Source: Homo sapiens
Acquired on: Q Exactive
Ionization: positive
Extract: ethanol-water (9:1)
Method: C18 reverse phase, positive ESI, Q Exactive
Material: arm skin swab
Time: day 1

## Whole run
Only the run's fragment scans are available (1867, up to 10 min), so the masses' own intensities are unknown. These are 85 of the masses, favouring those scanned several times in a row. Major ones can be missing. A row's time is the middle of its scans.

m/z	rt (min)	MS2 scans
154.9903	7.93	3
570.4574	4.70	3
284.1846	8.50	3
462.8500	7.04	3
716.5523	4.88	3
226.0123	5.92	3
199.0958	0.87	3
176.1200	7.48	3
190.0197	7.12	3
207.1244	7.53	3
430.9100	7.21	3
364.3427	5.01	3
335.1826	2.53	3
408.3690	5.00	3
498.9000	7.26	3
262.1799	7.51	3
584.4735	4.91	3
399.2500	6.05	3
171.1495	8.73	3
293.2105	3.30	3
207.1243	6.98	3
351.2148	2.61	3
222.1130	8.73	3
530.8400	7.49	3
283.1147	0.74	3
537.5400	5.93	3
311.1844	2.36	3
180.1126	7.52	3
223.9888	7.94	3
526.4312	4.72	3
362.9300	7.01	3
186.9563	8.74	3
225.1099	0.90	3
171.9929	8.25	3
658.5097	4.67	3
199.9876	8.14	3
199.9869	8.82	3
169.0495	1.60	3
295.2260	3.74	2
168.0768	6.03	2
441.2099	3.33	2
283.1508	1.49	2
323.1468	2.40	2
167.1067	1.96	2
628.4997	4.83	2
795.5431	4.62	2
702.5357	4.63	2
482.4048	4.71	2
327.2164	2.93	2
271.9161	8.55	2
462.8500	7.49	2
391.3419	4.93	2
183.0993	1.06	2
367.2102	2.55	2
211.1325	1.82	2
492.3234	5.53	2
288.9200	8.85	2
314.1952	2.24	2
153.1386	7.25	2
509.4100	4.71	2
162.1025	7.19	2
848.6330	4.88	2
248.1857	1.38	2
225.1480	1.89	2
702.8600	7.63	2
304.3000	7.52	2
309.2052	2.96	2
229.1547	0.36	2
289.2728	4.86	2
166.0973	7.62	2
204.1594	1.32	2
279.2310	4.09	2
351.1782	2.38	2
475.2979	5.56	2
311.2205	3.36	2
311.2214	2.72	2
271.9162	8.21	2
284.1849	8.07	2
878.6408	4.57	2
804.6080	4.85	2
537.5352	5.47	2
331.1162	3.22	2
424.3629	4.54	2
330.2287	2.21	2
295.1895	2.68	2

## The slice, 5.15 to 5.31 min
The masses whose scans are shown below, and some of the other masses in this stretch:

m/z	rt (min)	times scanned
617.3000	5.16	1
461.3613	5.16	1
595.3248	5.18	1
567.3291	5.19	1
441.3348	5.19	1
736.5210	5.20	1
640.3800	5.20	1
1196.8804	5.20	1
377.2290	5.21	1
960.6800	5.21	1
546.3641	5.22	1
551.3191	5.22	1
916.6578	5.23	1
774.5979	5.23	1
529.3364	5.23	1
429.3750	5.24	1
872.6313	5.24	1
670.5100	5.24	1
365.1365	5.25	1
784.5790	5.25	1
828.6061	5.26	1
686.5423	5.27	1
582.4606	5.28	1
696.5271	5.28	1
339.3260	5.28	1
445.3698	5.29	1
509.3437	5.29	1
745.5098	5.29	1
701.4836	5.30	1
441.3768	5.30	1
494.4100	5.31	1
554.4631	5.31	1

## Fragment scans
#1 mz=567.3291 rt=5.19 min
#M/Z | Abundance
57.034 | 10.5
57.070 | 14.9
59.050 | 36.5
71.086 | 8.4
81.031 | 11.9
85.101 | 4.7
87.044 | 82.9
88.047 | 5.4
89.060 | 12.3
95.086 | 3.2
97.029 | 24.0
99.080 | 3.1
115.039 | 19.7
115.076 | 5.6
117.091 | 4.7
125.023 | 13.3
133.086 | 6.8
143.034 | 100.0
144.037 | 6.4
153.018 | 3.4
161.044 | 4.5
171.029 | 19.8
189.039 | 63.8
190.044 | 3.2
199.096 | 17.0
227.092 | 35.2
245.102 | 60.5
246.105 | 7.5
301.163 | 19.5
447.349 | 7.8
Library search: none. Candidate ion formulas, none certain: C32H48NaO7+, score 0.21; C34H47O7+, score 0.11. By mass alone: 115.076 C6H11O2+, 115.039 C5H7O3+, 89.060 C4H9O2+, 87.044 C4H7O2+, 71.086 C5H11+, 59.050 C3H7O+, 57.070 C4H9+, 57.034 C3H5O+.

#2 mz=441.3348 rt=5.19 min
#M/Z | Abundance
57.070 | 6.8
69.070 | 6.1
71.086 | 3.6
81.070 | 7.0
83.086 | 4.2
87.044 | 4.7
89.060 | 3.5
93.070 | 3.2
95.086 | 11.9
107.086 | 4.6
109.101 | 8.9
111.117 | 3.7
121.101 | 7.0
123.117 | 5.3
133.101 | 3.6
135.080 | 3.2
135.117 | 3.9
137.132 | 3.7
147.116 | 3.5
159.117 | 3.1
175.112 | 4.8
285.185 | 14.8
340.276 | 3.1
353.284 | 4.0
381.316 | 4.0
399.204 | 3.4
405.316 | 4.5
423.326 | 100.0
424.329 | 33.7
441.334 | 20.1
C29H45O3+; most likely C29H44O3 as [M+H]+. No structure assigned. Confidence 0.87.
Peak assignments:
57.070: C4H9+
69.070: C5H9+
81.070: C6H9+
83.086: C6H11+
87.044: C4H7O2+
95.086: C7H11+
107.086: C8H11+
109.101: C8H13+
121.101: C9H13+
123.117: C9H15+
175.112: C12H15O+
285.185: C19H25O2+
405.316: C29H41O+ loss of 2 H2O
423.326: C29H43O2+ loss of H2O
441.334: C29H45O3+ (precursor)

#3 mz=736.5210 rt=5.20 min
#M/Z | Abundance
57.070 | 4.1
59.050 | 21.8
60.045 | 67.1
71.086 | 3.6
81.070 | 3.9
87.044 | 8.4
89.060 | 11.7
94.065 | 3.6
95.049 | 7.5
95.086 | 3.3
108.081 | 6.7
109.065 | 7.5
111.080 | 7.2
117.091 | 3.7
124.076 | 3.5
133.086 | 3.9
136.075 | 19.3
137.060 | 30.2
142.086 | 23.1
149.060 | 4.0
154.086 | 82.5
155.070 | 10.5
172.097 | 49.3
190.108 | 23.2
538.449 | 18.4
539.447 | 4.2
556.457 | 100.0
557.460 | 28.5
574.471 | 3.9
Best ion formula, uncertain: C38H74NO12+. Confidence 0.51.
Peak assignments:
57.070: C4H9+
59.050: C3H7O+
60.045: C2H6NO+
87.044: C4H7O2+
89.060: C4H9O2+
95.049: C6H7O+
108.081: C7H10N+
109.065: C7H9O+
111.080: C7H11O+
136.075: C8H10NO+
137.060: C8H9O2+
142.086: C7H12NO2+
154.086: C8H12NO2+
155.070: C8H11O3+
172.097: C8H14NO3+
190.108: C8H16NO4+
538.449: C32H60NO5+
539.447: C36H59O3+
556.457: C32H62NO6+

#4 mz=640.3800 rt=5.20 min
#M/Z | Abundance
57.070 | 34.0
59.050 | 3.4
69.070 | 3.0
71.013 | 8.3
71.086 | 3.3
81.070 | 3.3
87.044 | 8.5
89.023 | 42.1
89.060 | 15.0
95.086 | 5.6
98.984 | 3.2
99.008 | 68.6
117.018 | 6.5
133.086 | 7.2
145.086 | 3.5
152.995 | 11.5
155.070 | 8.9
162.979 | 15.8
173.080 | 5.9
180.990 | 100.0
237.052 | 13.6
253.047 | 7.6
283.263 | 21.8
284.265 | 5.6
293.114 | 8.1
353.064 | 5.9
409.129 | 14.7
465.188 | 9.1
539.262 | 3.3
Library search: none. No confident formula. By mass alone: 99.008 C4H3O3+, 95.086 C7H11+, 89.060 C4H9O2+, 89.023 C3H5O3+, 87.044 C4H7O2+, 71.013 C3H3O2+, 57.070 C4H9+.

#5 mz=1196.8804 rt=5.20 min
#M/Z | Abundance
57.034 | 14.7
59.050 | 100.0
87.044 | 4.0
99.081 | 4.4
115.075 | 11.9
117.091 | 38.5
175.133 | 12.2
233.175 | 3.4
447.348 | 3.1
[M+NH4]+ of C60H122O21; best candidate, uncertain: CC(O)COC(C)COC(C)COC(C)COC(C)COC(C)COC(C)COC(C)COC(C)COC(C)COC(C)COC(C)COC(C)COC(C)COC(C)COC(C)COC(C)COC(C)COC(C)COC(C)CO. Confidence 0.53.
Structure candidates for C60H122O21 [M+NH4]+, most likely first:
53% CC(O)COC(C)COC(C)COC(C)COC(C)COC(C)COC(C)COC(C)COC(C)COC(C)COC(C)COC(C)COC(C)COC(C)COC(C)COC(C)COC(C)COC(C)COC(C)COC(C)CO
47% something else
Peak assignments:
57.034: C3H5O+
59.050: C3H7O+
87.044: C4H7O2+
99.081: C6H11O+
115.075: C6H11O2+
117.091: C6H13O2+
175.133: C9H19O3+

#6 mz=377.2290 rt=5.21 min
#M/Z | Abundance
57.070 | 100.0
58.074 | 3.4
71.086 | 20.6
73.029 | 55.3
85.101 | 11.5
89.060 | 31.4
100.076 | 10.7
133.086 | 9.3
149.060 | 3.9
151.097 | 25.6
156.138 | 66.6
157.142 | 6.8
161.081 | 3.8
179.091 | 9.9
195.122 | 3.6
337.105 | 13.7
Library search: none. Candidate ion formulas, none certain: C17H33N2O7+, score 0.10. By mass alone: 156.138 C9H18NO+, 100.076 C5H10NO+, 89.060 C4H9O2+, 85.101 C6H13+, 73.029 C3H5O2+, 71.086 C5H11+, 57.070 C4H9+. Often a marker: 89.060 (polyethylene glycol unit); isomers are possible.

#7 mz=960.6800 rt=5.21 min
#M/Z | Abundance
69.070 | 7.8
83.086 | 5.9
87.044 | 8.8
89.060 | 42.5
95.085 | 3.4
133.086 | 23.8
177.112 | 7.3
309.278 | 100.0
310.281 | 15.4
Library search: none. No confident formula. By mass alone: 89.060 C4H9O2+, 87.044 C4H7O2+, 83.086 C6H11+, 69.070 C5H9+. Often a marker: 89.060 (polyethylene glycol unit); isomers are possible.

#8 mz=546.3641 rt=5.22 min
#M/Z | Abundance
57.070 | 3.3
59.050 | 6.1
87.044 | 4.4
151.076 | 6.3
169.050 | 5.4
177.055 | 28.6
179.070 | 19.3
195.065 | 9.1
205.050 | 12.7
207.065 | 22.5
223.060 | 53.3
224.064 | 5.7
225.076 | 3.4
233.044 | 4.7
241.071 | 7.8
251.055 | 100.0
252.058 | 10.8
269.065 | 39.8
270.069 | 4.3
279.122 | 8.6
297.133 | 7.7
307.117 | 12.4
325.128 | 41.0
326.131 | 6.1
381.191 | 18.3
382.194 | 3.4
C28H52NO9+; most likely C28H48O9 as [M+NH4]+. No structure assigned. Confidence 0.88.
Peak assignments:
59.050: C3H7O+
87.044: C4H7O2+
151.076: C9H11O2+
169.050: C8H9O4+
177.055: C10H9O3+
179.070: C10H11O3+
195.065: C10H11O4+
205.050: C11H9O4+
207.065: C11H11O4+
223.060: C11H11O5+
233.044: C12H9O5+
241.071: C11H13O6+
251.055: C12H11O6+
269.065: C12H13O7+
279.122: C15H19O5+
297.133: C15H21O6+

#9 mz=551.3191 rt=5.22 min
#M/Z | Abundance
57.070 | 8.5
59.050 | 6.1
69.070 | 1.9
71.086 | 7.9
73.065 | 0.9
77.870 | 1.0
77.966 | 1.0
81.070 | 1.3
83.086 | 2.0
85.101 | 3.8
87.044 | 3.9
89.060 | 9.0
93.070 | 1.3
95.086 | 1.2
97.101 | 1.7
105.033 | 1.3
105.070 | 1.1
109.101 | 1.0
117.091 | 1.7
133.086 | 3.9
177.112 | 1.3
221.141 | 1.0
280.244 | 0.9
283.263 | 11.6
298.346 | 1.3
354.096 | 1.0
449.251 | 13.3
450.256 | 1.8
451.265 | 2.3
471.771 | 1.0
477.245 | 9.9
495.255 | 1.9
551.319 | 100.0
Appears at about the same time as scan 8, and the two masses fit one molecule, C28H48O9, as [M+NH4]+ there and [M+Na]+ here. So this ion is probably C28H48NaO9+.
Peak assignments:
57.070: C4H9+
59.050: C3H7O+
69.070: C5H9+
71.086: C5H11+
73.065: C4H9O+
81.070: C6H9+
83.086: C6H11+
85.101: C6H13+
87.044: C4H7O2+
89.060: C4H9O2+
93.070: C7H9+
95.086: C7H11+
97.101: C7H13+
105.033: C7H5O+
105.070: C8H9+
109.101: C8H13+
117.091: C6H13O2+
133.086: C6H13O3+
177.112: C8H17O4+
283.263: C18H35O2+
451.265: C23H40NaO7+
477.245: C24H38NaO8+ loss of C4H10O
495.255: C24H40NaO9+ loss of C4H8
551.319: C28H48NaO9+ (precursor)

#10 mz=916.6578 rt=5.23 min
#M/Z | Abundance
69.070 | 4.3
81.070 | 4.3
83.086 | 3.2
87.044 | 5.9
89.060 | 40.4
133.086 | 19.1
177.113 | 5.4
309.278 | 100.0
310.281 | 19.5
[M+NH4]+ of C46H90O16; probably CCCCCCCCC=CCCCCCCCC(=O)OCCOCCOCCOCCOCCOCCOCCOCCOCCOCCOCCOCCOCCOCCO or a near isomer. Confidence 0.74.
Peak assignments:
69.070: C5H9+
81.070: C6H9+
87.044: C4H7O2+
89.060: C4H9O2+
133.086: C6H13O3+
177.113: C8H17O4+
309.278: C20H37O2+

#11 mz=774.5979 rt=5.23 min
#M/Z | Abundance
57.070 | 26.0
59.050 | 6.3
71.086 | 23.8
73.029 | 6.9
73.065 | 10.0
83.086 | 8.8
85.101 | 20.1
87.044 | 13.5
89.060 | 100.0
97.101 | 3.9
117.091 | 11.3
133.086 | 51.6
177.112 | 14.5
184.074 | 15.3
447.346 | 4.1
C39H84NO13+; most likely C39H80O13 as [M+NH4]+. No structure assigned. Confidence 0.94. Class: Organooxygen compounds.
Structure candidates for C39H80O13 [M+NH4]+, most likely first:
49% CCCCCCCCCCCCCCCOCCOCCOCCOCCOCCOCCOCCOCCOCCOCCOCCOCCO
51% something else
Peak assignments:
57.070: C4H9+
59.050: C3H7O+
71.086: C5H11+
73.029: C3H5O2+
73.065: C4H9O+
83.086: C6H11+
85.101: C6H13+
87.044: C4H7O2+
89.060: C4H9O2+
117.091: C6H13O2+
133.086: C6H13O3+
177.112: C8H17O4+

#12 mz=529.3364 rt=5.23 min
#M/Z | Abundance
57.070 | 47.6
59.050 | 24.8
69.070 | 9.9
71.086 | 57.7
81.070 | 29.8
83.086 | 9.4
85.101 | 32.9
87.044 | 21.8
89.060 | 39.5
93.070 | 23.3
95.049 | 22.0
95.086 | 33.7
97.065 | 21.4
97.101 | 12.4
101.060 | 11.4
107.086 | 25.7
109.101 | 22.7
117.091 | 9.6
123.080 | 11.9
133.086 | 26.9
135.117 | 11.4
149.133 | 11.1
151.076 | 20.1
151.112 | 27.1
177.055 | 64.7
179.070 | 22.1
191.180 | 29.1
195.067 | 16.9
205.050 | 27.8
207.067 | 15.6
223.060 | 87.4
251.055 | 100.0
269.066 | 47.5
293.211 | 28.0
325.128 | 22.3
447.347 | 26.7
Elutes with scan 8, and the two masses fit one molecule, C28H48O9, as [M+NH4]+ there and [M+H]+ here. Without that clue: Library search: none. No confident formula. By mass alone: 151.112 C10H15O+, 149.133 C11H17+, 135.117 C10H15+, 109.101 C8H13+, 107.086 C8H11+, 101.060 C5H9O2+, 97.101 C7H13+, 97.065 C6H9O+, 95.086 C7H11+, 93.070 C7H9+, 89.060 C4H9O2+, 87.044 C4H7O2+, 85.101 C6H13+, 83.086 C6H11+, 81.070 C6H9+, 71.086 C5H11+, 69.070 C5H9+, 59.050 C3H7O+, 57.070 C4H9+. Often a marker: 89.060 (polyethylene glycol unit); isomers are possible.

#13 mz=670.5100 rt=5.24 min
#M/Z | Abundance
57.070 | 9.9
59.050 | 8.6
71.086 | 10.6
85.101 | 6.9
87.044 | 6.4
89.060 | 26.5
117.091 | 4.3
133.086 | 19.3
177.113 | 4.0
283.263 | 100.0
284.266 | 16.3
[M+NH4]+ of C34H68O11; a weak lead is CCCCCCCCCCCCCCCC(=O)OCCOCCOCCOCCOCCOCCOCCOCCOCCO or something close to it. Confidence 0.67. Class: Fatty Acyls.
Peak assignments:
57.070: C4H9+
59.050: C3H7O+
71.086: C5H11+
85.101: C6H13+
87.044: C4H7O2+
89.060: C4H9O2+
117.091: C6H13O2+
133.086: C6H13O3+
283.263: C18H35O2+

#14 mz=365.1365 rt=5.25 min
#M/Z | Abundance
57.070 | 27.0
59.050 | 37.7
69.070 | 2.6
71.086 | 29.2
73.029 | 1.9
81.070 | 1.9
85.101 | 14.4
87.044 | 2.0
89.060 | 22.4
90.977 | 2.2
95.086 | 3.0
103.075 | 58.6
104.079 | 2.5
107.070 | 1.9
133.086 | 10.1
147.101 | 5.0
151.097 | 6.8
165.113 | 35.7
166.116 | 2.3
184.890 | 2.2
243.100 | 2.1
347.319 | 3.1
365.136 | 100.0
Best ion formula, uncertain: C20H22NaO5+. Another ion of the same compound would help confirm this. Confidence 0.62.
Peak assignments:
57.070: C4H9+
59.050: C3H7O+
69.070: C5H9+
71.086: C5H11+
85.101: C6H13+
95.086: C7H11+
103.075: C5H11O2+
147.101: C7H15O3+
151.097: C6H15O4+
365.136: C20H22NaO5+ (precursor)

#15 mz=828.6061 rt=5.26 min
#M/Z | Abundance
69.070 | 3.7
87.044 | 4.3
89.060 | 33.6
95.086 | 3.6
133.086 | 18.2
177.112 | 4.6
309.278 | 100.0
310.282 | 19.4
[M+NH4]+ of C42H82O14; a weak lead is CCCCCCCCC=CCCCCCCCC(=O)OCCOCCOCCOCCOCCOCCOCCOCCOCCOCCOCCOCCO or something close to it. Confidence 0.69.
Peak assignments:
87.044: C4H7O2+
89.060: C4H9O2+
133.086: C6H13O3+
177.112: C8H17O4+
309.278: C20H37O2+

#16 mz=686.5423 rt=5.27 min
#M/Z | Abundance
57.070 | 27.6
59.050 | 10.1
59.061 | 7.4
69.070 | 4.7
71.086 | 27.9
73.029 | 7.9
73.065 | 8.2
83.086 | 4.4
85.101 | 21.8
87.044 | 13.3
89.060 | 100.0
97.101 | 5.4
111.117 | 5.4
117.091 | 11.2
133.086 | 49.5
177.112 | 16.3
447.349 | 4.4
[M+NH4]+ of C35H72O11; a weak lead is CCCCCCCCCCCCCCCOCCOCCOCCOCCOCCOCCOCCOCCOCCOCCO or something close to it. Confidence 0.52. Class: Organooxygen compounds.
Structure candidates for C35H72O11 [M+NH4]+, most likely first:
40% CCCCCCCCCCCCCCCOCCOCCOCCOCCOCCOCCOCCOCCOCCOCCO
60% something else
Peak assignments:
57.070: C4H9+
59.050: C3H7O+
69.070: C5H9+
71.086: C5H11+
73.029: C3H5O2+
73.065: C4H9O+
83.086: C6H11+
85.101: C6H13+
87.044: C4H7O2+
89.060: C4H9O2+
97.101: C7H13+
111.117: C8H15+
117.091: C6H13O2+
133.086: C6H13O3+
177.112: C8H17O4+

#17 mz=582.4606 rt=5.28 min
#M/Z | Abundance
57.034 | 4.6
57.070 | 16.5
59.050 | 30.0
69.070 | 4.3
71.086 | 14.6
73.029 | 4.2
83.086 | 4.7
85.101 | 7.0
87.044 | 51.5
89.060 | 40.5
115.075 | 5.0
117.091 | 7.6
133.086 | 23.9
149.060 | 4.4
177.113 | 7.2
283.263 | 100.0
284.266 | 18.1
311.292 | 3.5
[M+NH4]+ of C30H60O9; a weak lead is CCCCCCCCCCCCCCCC(=O)OCCOCCOCCOCCOCCOCCOCCO or something close to it. This scan alone may not settle the call. Confidence 0.61.
Peak assignments:
57.034: C3H5O+
57.070: C4H9+
59.050: C3H7O+
69.070: C5H9+
71.086: C5H11+
73.029: C3H5O2+
83.086: C6H11+
85.101: C6H13+
87.044: C4H7O2+
89.060: C4H9O2+
115.075: C6H11O2+
117.091: C6H13O2+
133.086: C6H13O3+
149.060: C9H9O2+
177.113: C8H17O4+
283.263: C18H35O2+

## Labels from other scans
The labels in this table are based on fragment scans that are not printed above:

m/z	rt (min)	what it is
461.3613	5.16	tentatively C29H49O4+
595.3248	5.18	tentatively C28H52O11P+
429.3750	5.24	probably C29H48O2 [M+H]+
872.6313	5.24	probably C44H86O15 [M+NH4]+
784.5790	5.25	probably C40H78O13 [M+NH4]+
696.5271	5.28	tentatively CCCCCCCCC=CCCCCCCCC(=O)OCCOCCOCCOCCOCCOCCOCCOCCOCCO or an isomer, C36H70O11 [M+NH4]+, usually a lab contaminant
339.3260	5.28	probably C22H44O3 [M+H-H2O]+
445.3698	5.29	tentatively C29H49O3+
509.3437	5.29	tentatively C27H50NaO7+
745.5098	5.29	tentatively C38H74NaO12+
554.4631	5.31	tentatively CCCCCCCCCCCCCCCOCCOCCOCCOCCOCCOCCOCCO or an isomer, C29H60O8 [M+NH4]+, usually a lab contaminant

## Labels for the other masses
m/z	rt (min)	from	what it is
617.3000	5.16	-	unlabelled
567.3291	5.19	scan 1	unlabelled
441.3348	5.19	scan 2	probably C29H44O3 [M+H]+
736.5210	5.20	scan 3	tentatively C38H74NO12+
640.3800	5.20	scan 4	unlabelled
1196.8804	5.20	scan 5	tentatively CC(O)COC(C)COC(C)COC(C)COC(C)COC(C)COC(C)COC(C)COC(C)COC(C)COC(C)COC(C)COC(C)COC(C)COC(C)COC(C)COC(C)COC(C)COC(C)COC(C)CO, C60H122O21 [M+NH4]+, usually a lab contaminant
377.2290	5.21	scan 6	unlabelled
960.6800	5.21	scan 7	unlabelled
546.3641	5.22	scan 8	probably C28H48O9 [M+NH4]+
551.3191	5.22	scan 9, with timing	probably [M+Na]+ of the molecule that gives 546.3641 (C28H48O9)
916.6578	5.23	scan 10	likely CCCCCCCCC=CCCCCCCCC(=O)OCCOCCOCCOCCOCCOCCOCCOCCOCCOCCOCCOCCOCCOCCO or an isomer, C46H90O16 [M+NH4]+, usually a lab contaminant
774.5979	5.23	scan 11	probably C39H80O13 [M+NH4]+
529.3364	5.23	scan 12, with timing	probably [M+H]+ of the molecule that gives 546.3641 (C28H48O9)
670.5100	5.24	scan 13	tentatively CCCCCCCCCCCCCCCC(=O)OCCOCCOCCOCCOCCOCCOCCOCCOCCO or an isomer, C34H68O11 [M+NH4]+, usually a lab contaminant
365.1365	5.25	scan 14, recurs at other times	tentatively C20H22NaO5+ (perhaps background, or a peak's tail)
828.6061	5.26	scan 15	tentatively CCCCCCCCC=CCCCCCCCC(=O)OCCOCCOCCOCCOCCOCCOCCOCCOCCOCCOCCOCCO or an isomer, C42H82O14 [M+NH4]+, usually a lab contaminant
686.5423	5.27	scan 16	tentatively CCCCCCCCCCCCCCCOCCOCCOCCOCCOCCOCCOCCOCCOCCOCCO or an isomer, C35H72O11 [M+NH4]+, usually a lab contaminant
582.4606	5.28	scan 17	tentatively CCCCCCCCCCCCCCCC(=O)OCCOCCOCCOCCOCCOCCOCCO or an isomer, C30H60O9 [M+NH4]+, usually a lab contaminant
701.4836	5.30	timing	probably [M+Na]+ of the molecule that gives 696.5271 (C36H70O11), usually a lab contaminant
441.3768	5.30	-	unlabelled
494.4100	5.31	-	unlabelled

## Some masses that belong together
- At 5.22 min, 3 masses probably come from one molecule, C28H48O9: 546.3641 [M+NH4]+, 529.3364 [M+H]+ and 551.3191 [M+Na]+.
- At 5.28 min, 2 masses probably come from one molecule, tentatively CCCCCCCCC=CCCCCCCCC(=O)OCCOCCOCCOCCOCCOCCOCCOCCOCCO or an isomer (C36H70O11), usually a lab contaminant: 696.5271 [M+NH4]+ and 701.4836 [M+Na]+.